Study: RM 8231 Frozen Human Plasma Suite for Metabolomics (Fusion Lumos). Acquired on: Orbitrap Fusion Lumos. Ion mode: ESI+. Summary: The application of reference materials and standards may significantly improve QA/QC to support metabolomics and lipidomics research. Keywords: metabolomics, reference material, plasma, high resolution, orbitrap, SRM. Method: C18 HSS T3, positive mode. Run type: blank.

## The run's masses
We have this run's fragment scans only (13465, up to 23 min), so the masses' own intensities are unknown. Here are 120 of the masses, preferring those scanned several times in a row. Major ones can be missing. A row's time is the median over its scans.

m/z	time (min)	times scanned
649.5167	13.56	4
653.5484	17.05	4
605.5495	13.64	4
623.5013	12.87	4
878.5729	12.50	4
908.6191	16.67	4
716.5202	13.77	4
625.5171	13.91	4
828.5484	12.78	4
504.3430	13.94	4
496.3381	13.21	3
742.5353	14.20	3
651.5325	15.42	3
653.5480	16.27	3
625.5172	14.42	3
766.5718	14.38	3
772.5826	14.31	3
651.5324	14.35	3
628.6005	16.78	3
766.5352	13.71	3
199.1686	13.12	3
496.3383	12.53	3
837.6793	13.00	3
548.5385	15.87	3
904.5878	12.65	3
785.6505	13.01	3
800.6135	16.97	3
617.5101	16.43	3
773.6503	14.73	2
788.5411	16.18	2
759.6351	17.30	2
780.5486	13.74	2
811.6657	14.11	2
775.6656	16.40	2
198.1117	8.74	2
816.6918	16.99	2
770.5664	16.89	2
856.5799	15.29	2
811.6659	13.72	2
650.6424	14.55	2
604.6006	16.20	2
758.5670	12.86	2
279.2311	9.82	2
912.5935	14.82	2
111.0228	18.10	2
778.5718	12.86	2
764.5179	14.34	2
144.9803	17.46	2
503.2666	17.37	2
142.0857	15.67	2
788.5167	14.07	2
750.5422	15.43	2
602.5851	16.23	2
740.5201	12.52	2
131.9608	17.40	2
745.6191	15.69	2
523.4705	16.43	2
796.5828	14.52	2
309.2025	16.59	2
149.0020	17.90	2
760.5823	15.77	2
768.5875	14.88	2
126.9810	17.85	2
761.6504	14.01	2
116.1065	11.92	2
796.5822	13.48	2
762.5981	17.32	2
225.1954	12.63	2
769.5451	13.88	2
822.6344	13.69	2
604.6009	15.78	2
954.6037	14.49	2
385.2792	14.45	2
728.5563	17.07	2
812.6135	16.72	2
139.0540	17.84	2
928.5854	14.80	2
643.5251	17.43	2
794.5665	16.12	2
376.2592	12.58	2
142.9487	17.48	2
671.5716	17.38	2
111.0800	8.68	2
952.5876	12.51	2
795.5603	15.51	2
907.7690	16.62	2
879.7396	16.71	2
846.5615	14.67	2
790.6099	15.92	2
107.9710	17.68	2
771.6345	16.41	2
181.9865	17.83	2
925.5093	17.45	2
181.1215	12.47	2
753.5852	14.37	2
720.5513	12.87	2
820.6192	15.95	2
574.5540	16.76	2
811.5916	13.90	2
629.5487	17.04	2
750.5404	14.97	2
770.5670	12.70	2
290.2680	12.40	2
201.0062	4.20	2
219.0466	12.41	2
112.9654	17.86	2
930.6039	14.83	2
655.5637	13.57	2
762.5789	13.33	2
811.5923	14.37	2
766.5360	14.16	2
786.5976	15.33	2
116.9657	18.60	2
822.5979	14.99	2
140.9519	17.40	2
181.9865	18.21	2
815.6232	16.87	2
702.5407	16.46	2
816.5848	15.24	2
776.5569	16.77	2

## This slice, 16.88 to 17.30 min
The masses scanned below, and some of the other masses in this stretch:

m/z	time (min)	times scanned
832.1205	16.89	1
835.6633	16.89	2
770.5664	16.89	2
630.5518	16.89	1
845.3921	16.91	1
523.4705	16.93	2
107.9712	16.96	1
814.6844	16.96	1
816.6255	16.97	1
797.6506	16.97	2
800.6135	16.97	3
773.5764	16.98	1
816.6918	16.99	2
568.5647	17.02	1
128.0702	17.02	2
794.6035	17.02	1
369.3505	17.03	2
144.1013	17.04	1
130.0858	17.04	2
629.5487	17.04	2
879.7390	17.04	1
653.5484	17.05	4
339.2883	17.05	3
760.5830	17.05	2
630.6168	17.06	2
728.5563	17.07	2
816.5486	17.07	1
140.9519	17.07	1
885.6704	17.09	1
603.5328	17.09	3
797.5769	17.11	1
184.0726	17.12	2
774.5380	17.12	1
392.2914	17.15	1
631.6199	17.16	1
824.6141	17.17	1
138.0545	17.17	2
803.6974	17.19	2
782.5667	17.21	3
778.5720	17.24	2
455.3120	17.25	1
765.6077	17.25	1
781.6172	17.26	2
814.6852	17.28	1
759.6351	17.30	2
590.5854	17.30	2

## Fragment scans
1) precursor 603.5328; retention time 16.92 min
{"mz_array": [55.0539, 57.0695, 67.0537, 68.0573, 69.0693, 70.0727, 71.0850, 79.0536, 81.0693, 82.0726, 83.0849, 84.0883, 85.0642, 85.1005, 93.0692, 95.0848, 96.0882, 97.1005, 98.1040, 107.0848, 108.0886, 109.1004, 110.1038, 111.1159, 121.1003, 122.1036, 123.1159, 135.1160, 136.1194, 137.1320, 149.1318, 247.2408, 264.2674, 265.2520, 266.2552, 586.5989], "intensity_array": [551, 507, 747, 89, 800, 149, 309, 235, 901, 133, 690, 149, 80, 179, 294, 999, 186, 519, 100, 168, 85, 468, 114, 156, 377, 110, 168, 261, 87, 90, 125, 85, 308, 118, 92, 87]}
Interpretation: Ion formula C39H71O4+; adduct and structure open. Confidence 1.00. Class: Glycerolipids.
Peak formulas, by exact mass:
  55.0539 = C4H7+
  57.0695 = C4H9+
  67.0537 = C5H7+
  69.0693 = C5H9+
  71.0850 = C5H11+
  79.0536 = C6H7+
  81.0693 = C6H9+
  83.0849 = C6H11+
  85.0642 = C5H9O+
  85.1005 = C6H13+
  93.0692 = C7H9+
  95.0848 = C7H11+
  97.1005 = C7H13+
  107.0848 = C8H11+
  109.1004 = C8H13+
  111.1159 = C8H15+
  121.1003 = C9H13+
  123.1159 = C9H15+
  135.1160 = C10H15+
  137.1320 = C10H17+
  149.1318 = C11H17+
  247.2408 = C18H31+

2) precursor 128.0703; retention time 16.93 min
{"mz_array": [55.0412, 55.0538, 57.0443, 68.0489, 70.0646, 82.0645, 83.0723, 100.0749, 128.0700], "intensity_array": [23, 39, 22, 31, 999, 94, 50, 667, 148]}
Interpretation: Ion formula C6H10NO2+; adduct and structure open. Confidence 0.99.
Peak formulas, by exact mass:
  70.0646 = C4H8N+
  82.0645 = C5H8N+
  100.0749 = C5H10NO+
  128.0700 = C6H10NO2+ (precursor)

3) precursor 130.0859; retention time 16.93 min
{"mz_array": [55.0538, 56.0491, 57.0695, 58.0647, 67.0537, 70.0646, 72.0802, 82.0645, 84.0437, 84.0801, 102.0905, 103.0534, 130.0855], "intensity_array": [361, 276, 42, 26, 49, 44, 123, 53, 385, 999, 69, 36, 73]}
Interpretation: Ion formula C6H12NO2+; adduct and structure open. Confidence 1.00.
Peak formulas, by exact mass:
  55.0538 = C4H7+
  56.0491 = C3H6N+
  57.0695 = C4H9+
  67.0537 = C5H7+
  70.0646 = C4H8N+
  72.0802 = C4H10N+
  82.0645 = C5H8N+
  84.0437 = C4H6NO+
  84.0801 = C5H10N+
  102.0905 = C5H12NO+
  130.0855 = C6H12NO2+ (precursor)

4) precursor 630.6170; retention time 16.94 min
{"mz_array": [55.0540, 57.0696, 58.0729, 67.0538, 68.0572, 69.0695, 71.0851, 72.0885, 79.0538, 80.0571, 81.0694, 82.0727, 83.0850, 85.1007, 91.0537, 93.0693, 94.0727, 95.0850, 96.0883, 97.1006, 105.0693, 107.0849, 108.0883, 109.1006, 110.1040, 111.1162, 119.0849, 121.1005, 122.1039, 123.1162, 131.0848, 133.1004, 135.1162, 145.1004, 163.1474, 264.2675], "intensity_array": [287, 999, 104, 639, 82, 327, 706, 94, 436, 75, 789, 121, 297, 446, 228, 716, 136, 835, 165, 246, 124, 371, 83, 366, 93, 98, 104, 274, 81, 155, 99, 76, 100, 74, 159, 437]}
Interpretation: Lipid: Cer 18:1;O2/24:1 (C42H81NO3, [M+H-H2O]+).
Peak formulas, by exact mass:
  55.0540 = C4H7+
  57.0696 = C4H9+
  67.0538 = C5H7+
  69.0695 = C5H9+
  71.0851 = C5H11+
  79.0538 = C6H7+
  81.0694 = C6H9+
  83.0850 = C6H11+
  85.1007 = C6H13+
  91.0537 = C7H7+
  93.0693 = C7H9+
  95.0850 = C7H11+
  97.1006 = C7H13+
  105.0693 = C8H9+
  107.0849 = C8H11+
  109.1006 = C8H13+
  111.1162 = C8H15+
  119.0849 = C9H11+
  121.1005 = C9H13+
  123.1162 = C9H15+
  131.0848 = C10H11+
  133.1004 = C10H13+
  135.1162 = C10H15+
  145.1004 = C11H13+
  163.1474 = C12H19+
  264.2675 = C18H34N+

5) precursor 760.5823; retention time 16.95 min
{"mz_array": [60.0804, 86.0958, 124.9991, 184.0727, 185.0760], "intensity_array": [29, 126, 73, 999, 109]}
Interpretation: phosphatidylcholine; PC 34:1; C42H82NO8P; [M+H]+. Sum composition; the individual chains are not resolved.
Peak formulas, by exact mass:
  86.0958 = C5H12N+
  124.9991 = C2H6O4P+
  184.0727 = C5H15NO4P+

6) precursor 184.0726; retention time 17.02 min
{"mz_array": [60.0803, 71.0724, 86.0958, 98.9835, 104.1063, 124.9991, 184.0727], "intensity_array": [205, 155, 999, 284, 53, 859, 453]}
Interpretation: Ion formula C5H15NO4P+; adduct and structure open. Confidence 1.00.
Peak formulas, by exact mass:
  60.0803 = C3H10N+
  86.0958 = C5H12N+
  98.9835 = H4O4P+
  104.1063 = C5H14NO+
  124.9991 = C2H6O4P+
  184.0727 = C5H15NO4P+ (precursor)

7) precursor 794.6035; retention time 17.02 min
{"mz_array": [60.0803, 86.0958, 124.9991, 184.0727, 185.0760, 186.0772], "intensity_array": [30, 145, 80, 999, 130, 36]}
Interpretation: Lipid: PC O-38:5 (C46H84NO7P, [M+H]+).
Peak formulas, by exact mass:
  86.0958 = C5H12N+
  124.9991 = C2H6O4P+
  184.0727 = C5H15NO4P+

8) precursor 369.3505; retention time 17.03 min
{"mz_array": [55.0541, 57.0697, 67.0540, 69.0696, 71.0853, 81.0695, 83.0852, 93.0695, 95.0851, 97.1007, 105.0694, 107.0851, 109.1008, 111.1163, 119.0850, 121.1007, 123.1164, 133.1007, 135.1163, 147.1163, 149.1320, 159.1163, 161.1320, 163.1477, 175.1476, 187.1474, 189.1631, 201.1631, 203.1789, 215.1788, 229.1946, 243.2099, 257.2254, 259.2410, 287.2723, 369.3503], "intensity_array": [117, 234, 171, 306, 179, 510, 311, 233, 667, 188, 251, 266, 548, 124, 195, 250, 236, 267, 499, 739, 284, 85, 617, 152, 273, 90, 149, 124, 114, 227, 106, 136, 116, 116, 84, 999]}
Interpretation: Ion formula C27H45+; adduct and structure open. Confidence 1.00. Class: Steroids and steroid derivatives.
Peak formulas, by exact mass:
  55.0541 = C4H7+
  57.0697 = C4H9+
  67.0540 = C5H7+
  69.0696 = C5H9+
  71.0853 = C5H11+
  81.0695 = C6H9+
  83.0852 = C6H11+
  93.0695 = C7H9+
  95.0851 = C7H11+
  97.1007 = C7H13+
  105.0694 = C8H9+
  107.0851 = C8H11+
  109.1008 = C8H13+
  111.1163 = C8H15+
  119.0850 = C9H11+
  121.1007 = C9H13+
  123.1164 = C9H15+
  133.1007 = C10H13+
  135.1163 = C10H15+
  147.1163 = C11H15+
  149.1320 = C11H17+
  159.1163 = C12H15+
  161.1320 = C12H17+
  163.1477 = C12H19+
  175.1476 = C13H19+
  187.1474 = C14H19+
  189.1631 = C14H21+
  201.1631 = C15H21+
  203.1789 = C15H23+
  215.1788 = C16H23+
  243.2099 = C18H27+
  257.2254 = C19H29+
  259.2410 = C19H31+
  287.2723 = C21H35+
  369.3503 = C27H45+ (precursor)
Chance of each structure:
  Cholestan-3-One, CC(C)CCCC(C)C1CCC2C3CCC4CC(=O)CCC4(C)C3CCC12C as [M+H-H2O]+: 18%
  5-beta-cholestan-3-beta,6-beta-diol, CC(C)CCCC(C)C1CCC2C3CC(O)C4CC(O)CCC4(C)C3CCC12C as [M+H-2H2O]+: 7%
  5beta-cholestane-3alpha,7alpha-diol, CC(C)CCCC(C)C1CCC2C3C(O)CC4CC(O)CCC4(C)C3CCC12C as [M+H-2H2O]+: 6%
  5alpha-Hydroxycholesterol, CC(C)CCCC(C)C1CCC2C3CCC4(O)CC(O)CCC4(C)C3CCC12C as [M+H-2H2O]+: 6%
  CC(C)CCCC(C)C1CCC2C3CCC4CC(O)CC(O)C4(C)C3CCC12C as [M+H-2H2O]+: 5%
  none of these: 58%

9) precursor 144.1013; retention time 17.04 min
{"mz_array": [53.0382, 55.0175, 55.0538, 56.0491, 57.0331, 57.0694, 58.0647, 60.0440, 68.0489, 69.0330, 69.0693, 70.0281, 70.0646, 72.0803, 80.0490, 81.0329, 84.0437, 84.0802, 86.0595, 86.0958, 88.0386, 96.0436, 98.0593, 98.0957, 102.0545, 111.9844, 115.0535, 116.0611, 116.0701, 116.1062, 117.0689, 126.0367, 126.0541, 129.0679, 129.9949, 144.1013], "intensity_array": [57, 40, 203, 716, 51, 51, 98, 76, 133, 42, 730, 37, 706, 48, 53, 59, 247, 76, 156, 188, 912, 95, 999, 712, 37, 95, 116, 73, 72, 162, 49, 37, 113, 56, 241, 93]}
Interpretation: Ion formula C7H14NO2+; adduct and structure open. Confidence 0.99.
Peak formulas, by exact mass:
  53.0382 = C4H5+
  55.0538 = C4H7+
  56.0491 = C3H6N+
  57.0331 = C3H5O+
  57.0694 = C4H9+
  58.0647 = C3H8N+
  60.0440 = C2H6NO+
  68.0489 = C4H6N+
  69.0330 = C4H5O+
  69.0693 = C5H9+
  70.0646 = C4H8N+
  72.0803 = C4H10N+
  80.0490 = C5H6N+
  81.0329 = C5H5O+
  84.0437 = C4H6NO+
  84.0802 = C5H10N+
  86.0595 = C4H8NO+
  86.0958 = C5H12N+
  88.0386 = C3H6NO2+
  96.0436 = C5H6NO+
  98.0593 = C5H8NO+
  98.0957 = C6H12N+
  116.0701 = C5H10NO2+
  116.1062 = C6H14NO+
  144.1013 = C7H14NO2+ (precursor)

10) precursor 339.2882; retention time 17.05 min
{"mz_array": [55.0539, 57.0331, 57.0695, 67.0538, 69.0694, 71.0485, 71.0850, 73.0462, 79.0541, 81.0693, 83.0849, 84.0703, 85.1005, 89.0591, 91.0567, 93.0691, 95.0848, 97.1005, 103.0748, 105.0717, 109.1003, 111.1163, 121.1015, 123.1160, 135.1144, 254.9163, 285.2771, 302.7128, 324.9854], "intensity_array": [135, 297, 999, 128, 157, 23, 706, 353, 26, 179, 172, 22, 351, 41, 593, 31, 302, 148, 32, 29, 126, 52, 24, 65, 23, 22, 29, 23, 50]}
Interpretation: Ion formula C21H39O3+; adduct and structure open. Confidence 1.00.
Peak formulas, by exact mass:
  55.0539 = C4H7+
  57.0331 = C3H5O+
  57.0695 = C4H9+
  67.0538 = C5H7+
  69.0694 = C5H9+
  71.0850 = C5H11+
  81.0693 = C6H9+
  83.0849 = C6H11+
  85.1005 = C6H13+
  95.0848 = C7H11+
  97.1005 = C7H13+
  109.1003 = C8H13+
  111.1163 = C8H15+
  123.1160 = C9H15+

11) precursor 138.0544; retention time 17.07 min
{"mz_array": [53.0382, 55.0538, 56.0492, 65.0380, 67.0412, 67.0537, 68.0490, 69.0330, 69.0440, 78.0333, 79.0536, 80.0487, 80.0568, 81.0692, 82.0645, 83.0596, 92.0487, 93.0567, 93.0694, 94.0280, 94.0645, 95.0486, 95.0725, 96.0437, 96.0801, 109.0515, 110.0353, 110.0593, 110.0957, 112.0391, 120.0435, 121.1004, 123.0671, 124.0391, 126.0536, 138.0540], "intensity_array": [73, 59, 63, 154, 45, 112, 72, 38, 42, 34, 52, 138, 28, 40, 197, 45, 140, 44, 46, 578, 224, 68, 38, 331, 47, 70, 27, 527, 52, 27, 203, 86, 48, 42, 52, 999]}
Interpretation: Ion formula C7H8NO2+; adduct and structure open. Confidence 0.99.
Peak formulas, by exact mass:
  53.0382 = C4H5+
  55.0538 = C4H7+
  56.0492 = C3H6N+
  65.0380 = C5H5+
  67.0537 = C5H7+
  68.0490 = C4H6N+
  69.0330 = C4H5O+
  78.0333 = C5H4N+
  79.0536 = C6H7+
  80.0487 = C5H6N+
  82.0645 = C5H8N+
  92.0487 = C6H6N+
  94.0280 = C5H4NO+
  94.0645 = C6H8N+
  95.0486 = C6H7O+
  96.0437 = C5H6NO+
  109.0515 = C6H7NO+•
  110.0593 = C6H8NO+
  112.0391 = C5H6NO2+
  120.0435 = C7H6NO+
  124.0391 = C6H6NO2+
  138.0540 = C7H8NO2+ (precursor)

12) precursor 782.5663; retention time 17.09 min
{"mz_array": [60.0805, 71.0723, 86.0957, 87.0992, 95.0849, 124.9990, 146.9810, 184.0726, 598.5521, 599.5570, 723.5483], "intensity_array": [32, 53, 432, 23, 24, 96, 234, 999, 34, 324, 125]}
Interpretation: Ion formula C42H82NNaO8P+; adduct and structure open. Confidence 0.95. Class: Glycerophospholipids.
Peak formulas, by exact mass:
  86.0957 = C5H12N+
  146.9810 = C2H5NaO4P+
  599.5570 = C37H75O5+

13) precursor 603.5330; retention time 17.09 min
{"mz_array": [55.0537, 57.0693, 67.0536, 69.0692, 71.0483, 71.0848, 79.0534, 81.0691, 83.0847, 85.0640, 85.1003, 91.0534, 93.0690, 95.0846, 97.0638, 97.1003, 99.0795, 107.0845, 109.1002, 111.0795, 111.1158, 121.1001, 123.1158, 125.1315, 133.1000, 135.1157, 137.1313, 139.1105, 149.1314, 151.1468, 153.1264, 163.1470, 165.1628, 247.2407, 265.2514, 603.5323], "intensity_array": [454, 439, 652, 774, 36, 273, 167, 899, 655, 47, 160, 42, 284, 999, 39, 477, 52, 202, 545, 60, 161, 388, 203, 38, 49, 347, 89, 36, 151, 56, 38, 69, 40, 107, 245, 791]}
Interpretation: Ion formula C39H71O4+; adduct and structure open. Confidence 1.00. Class: Glycerolipids.
Peak formulas, by exact mass:
  55.0537 = C4H7+
  57.0693 = C4H9+
  67.0536 = C5H7+
  69.0692 = C5H9+
  71.0848 = C5H11+
  79.0534 = C6H7+
  81.0691 = C6H9+
  83.0847 = C6H11+
  85.0640 = C5H9O+
  85.1003 = C6H13+
  91.0534 = C7H7+
  93.0690 = C7H9+
  95.0846 = C7H11+
  97.1003 = C7H13+
  99.0795 = C6H11O+
  107.0845 = C8H11+
  109.1002 = C8H13+
  111.0795 = C7H11O+
  111.1158 = C8H15+
  121.1001 = C9H13+
  123.1158 = C9H15+
  133.1000 = C10H13+
  135.1157 = C10H15+
  137.1313 = C10H17+
  149.1314 = C11H17+
  151.1468 = C11H19+
  163.1470 = C12H19+
  165.1628 = C12H21+
  247.2407 = C18H31+
  265.2514 = C18H33O+
  603.5323 = C39H71O4+ (precursor)

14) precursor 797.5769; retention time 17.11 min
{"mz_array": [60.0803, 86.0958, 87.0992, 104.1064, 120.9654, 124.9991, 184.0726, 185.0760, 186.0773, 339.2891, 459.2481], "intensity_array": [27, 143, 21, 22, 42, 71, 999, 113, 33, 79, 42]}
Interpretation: Tentatively the lipid PC 34:3 (C42H78NO8P, [M+CH3CN+H]+). Another ion of the same compound would help confirm this. Confidence 0.52.
Peak formulas, by exact mass:
  86.0958 = C5H12N+
  124.9991 = C2H6O4P+
  184.0726 = C5H15NO4P+
  459.2481 = C23H40O7P+

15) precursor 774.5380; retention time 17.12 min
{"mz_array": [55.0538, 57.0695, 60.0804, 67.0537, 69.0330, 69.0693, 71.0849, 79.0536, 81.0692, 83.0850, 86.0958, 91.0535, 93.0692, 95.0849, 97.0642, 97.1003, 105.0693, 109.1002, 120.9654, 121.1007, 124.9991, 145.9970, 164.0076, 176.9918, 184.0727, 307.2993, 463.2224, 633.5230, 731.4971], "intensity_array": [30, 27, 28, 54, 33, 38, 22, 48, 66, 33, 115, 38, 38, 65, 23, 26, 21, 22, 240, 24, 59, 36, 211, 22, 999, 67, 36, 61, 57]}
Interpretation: Tentative composition C43H78NNaO7P+. Confidence 0.89. Class: Glycerophospholipids. Another ion of the same compound would help confirm this.
Peak formulas, by exact mass:
  67.0537 = C5H7+
  79.0536 = C6H7+
  81.0692 = C6H9+
  86.0958 = C5H12N+
  95.0849 = C7H11+
  164.0076 = C2H8NNaO4P+

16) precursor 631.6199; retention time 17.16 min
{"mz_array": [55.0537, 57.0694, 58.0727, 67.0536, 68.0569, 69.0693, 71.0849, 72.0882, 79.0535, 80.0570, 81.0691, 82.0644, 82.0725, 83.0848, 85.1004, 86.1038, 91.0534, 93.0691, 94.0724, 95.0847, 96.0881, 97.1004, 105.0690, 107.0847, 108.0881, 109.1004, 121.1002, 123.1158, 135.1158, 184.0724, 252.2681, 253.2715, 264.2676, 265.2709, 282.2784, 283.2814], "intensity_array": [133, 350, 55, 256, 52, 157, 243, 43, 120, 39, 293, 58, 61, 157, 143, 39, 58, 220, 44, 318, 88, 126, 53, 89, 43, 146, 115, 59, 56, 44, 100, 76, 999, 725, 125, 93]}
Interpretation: Tentatively the lipid Cer 42:2;O2 (C42H81NO3, [M+H-H2O]+). The selected precursor is its M+1 isotope peak. Confidence 0.52.

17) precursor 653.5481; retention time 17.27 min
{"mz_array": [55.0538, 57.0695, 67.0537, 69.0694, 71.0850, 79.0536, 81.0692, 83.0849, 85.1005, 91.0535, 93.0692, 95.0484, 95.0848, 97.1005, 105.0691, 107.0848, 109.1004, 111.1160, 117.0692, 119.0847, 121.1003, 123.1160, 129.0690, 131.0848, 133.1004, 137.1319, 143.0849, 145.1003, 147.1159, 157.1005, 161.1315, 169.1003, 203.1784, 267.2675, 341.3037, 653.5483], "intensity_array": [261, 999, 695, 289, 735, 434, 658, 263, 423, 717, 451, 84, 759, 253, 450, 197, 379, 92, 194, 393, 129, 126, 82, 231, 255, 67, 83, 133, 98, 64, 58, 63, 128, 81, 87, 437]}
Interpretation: Ion C43H73O4+, likely [M+H-H2O]+ of C43H74O5; structure open. Confidence 0.88. Class: Glycerolipids.
Peak formulas, by exact mass:
  55.0538 = C4H7+
  57.0695 = C4H9+
  67.0537 = C5H7+
  69.0694 = C5H9+
  71.0850 = C5H11+
  79.0536 = C6H7+
  81.0692 = C6H9+
  83.0849 = C6H11+
  85.1005 = C6H13+
  91.0535 = C7H7+
  93.0692 = C7H9+
  95.0484 = C6H7O+
  95.0848 = C7H11+
  97.1005 = C7H13+
  105.0691 = C8H9+
  107.0848 = C8H11+
  109.1004 = C8H13+
  111.1160 = C8H15+
  117.0692 = C9H9+
  119.0847 = C9H11+
  121.1003 = C9H13+
  123.1160 = C9H15+
  129.0690 = C10H9+
  131.0848 = C10H11+
  133.1004 = C10H13+
  137.1319 = C10H17+
  143.0849 = C11H11+
  145.1003 = C11H13+
  147.1159 = C11H15+
  157.1005 = C12H13+
  161.1315 = C12H17+
  169.1003 = C13H13+
  203.1784 = C15H23+
  341.3037 = C21H41O3+
  653.5483 = C43H73O4+ (precursor)

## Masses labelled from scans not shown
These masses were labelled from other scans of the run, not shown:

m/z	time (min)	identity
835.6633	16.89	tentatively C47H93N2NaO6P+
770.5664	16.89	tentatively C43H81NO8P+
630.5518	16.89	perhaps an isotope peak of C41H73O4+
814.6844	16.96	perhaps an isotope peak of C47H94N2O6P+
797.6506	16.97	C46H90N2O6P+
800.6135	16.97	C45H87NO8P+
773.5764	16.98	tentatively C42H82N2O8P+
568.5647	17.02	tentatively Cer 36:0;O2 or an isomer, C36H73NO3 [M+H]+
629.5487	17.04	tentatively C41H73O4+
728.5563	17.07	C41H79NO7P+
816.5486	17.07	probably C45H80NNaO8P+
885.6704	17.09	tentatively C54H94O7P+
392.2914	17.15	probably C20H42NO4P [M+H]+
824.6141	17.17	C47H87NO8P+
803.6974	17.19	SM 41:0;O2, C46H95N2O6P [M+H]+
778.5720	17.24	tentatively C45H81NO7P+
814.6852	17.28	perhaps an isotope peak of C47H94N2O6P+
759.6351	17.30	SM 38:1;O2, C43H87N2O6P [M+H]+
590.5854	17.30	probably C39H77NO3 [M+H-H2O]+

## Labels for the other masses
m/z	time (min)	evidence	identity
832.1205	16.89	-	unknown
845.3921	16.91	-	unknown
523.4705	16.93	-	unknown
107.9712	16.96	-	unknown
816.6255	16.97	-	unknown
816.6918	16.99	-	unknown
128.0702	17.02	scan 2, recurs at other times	C6H10NO2+ (perhaps background, or a peak's tail)
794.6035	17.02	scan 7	PC O-38:5, C46H84NO7P [M+H]+
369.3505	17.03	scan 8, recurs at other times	C27H45+ (perhaps background, or a peak's tail)
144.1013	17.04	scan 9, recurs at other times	C7H14NO2+ (perhaps background, or a peak's tail)
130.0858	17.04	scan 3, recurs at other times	C6H12NO2+ (perhaps background, or a peak's tail)
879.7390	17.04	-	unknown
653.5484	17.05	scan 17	probably C43H74O5 [M+H-H2O]+
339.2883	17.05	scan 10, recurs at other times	C21H39O3+ (perhaps background, or a peak's tail)
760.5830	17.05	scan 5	PC 34:1, C42H82NO8P [M+H]+
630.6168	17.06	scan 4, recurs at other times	Cer 18:1;O2/24:1, C42H81NO3 [M+H-H2O]+ (perhaps background, or a peak's tail)
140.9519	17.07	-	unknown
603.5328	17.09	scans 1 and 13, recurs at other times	C39H71O4+ (perhaps background, or a peak's tail)
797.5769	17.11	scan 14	tentatively PC 34:3, C42H78NO8P [M+CH3CN+H]+
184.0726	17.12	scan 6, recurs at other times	C5H15NO4P+ (perhaps background, or a peak's tail)
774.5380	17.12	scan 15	tentatively C43H78NNaO7P+
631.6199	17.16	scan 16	perhaps an isotope peak of C42H80NO2+
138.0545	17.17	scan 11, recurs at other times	C7H8NO2+ (perhaps background, or a peak's tail)
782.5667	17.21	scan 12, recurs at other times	C42H82NNaO8P+ (perhaps background, or a peak's tail)
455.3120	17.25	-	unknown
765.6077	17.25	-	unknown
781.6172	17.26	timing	probably [M+Na]+ of the molecule that gives 759.6351 (SM 38:1;O2)

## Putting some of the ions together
- At 17.30 min, 2 masses probably come from one molecule, SM 38:1;O2 (C43H87N2O6P): 759.6351 [M+H]+ and 781.6172 [M+Na]+.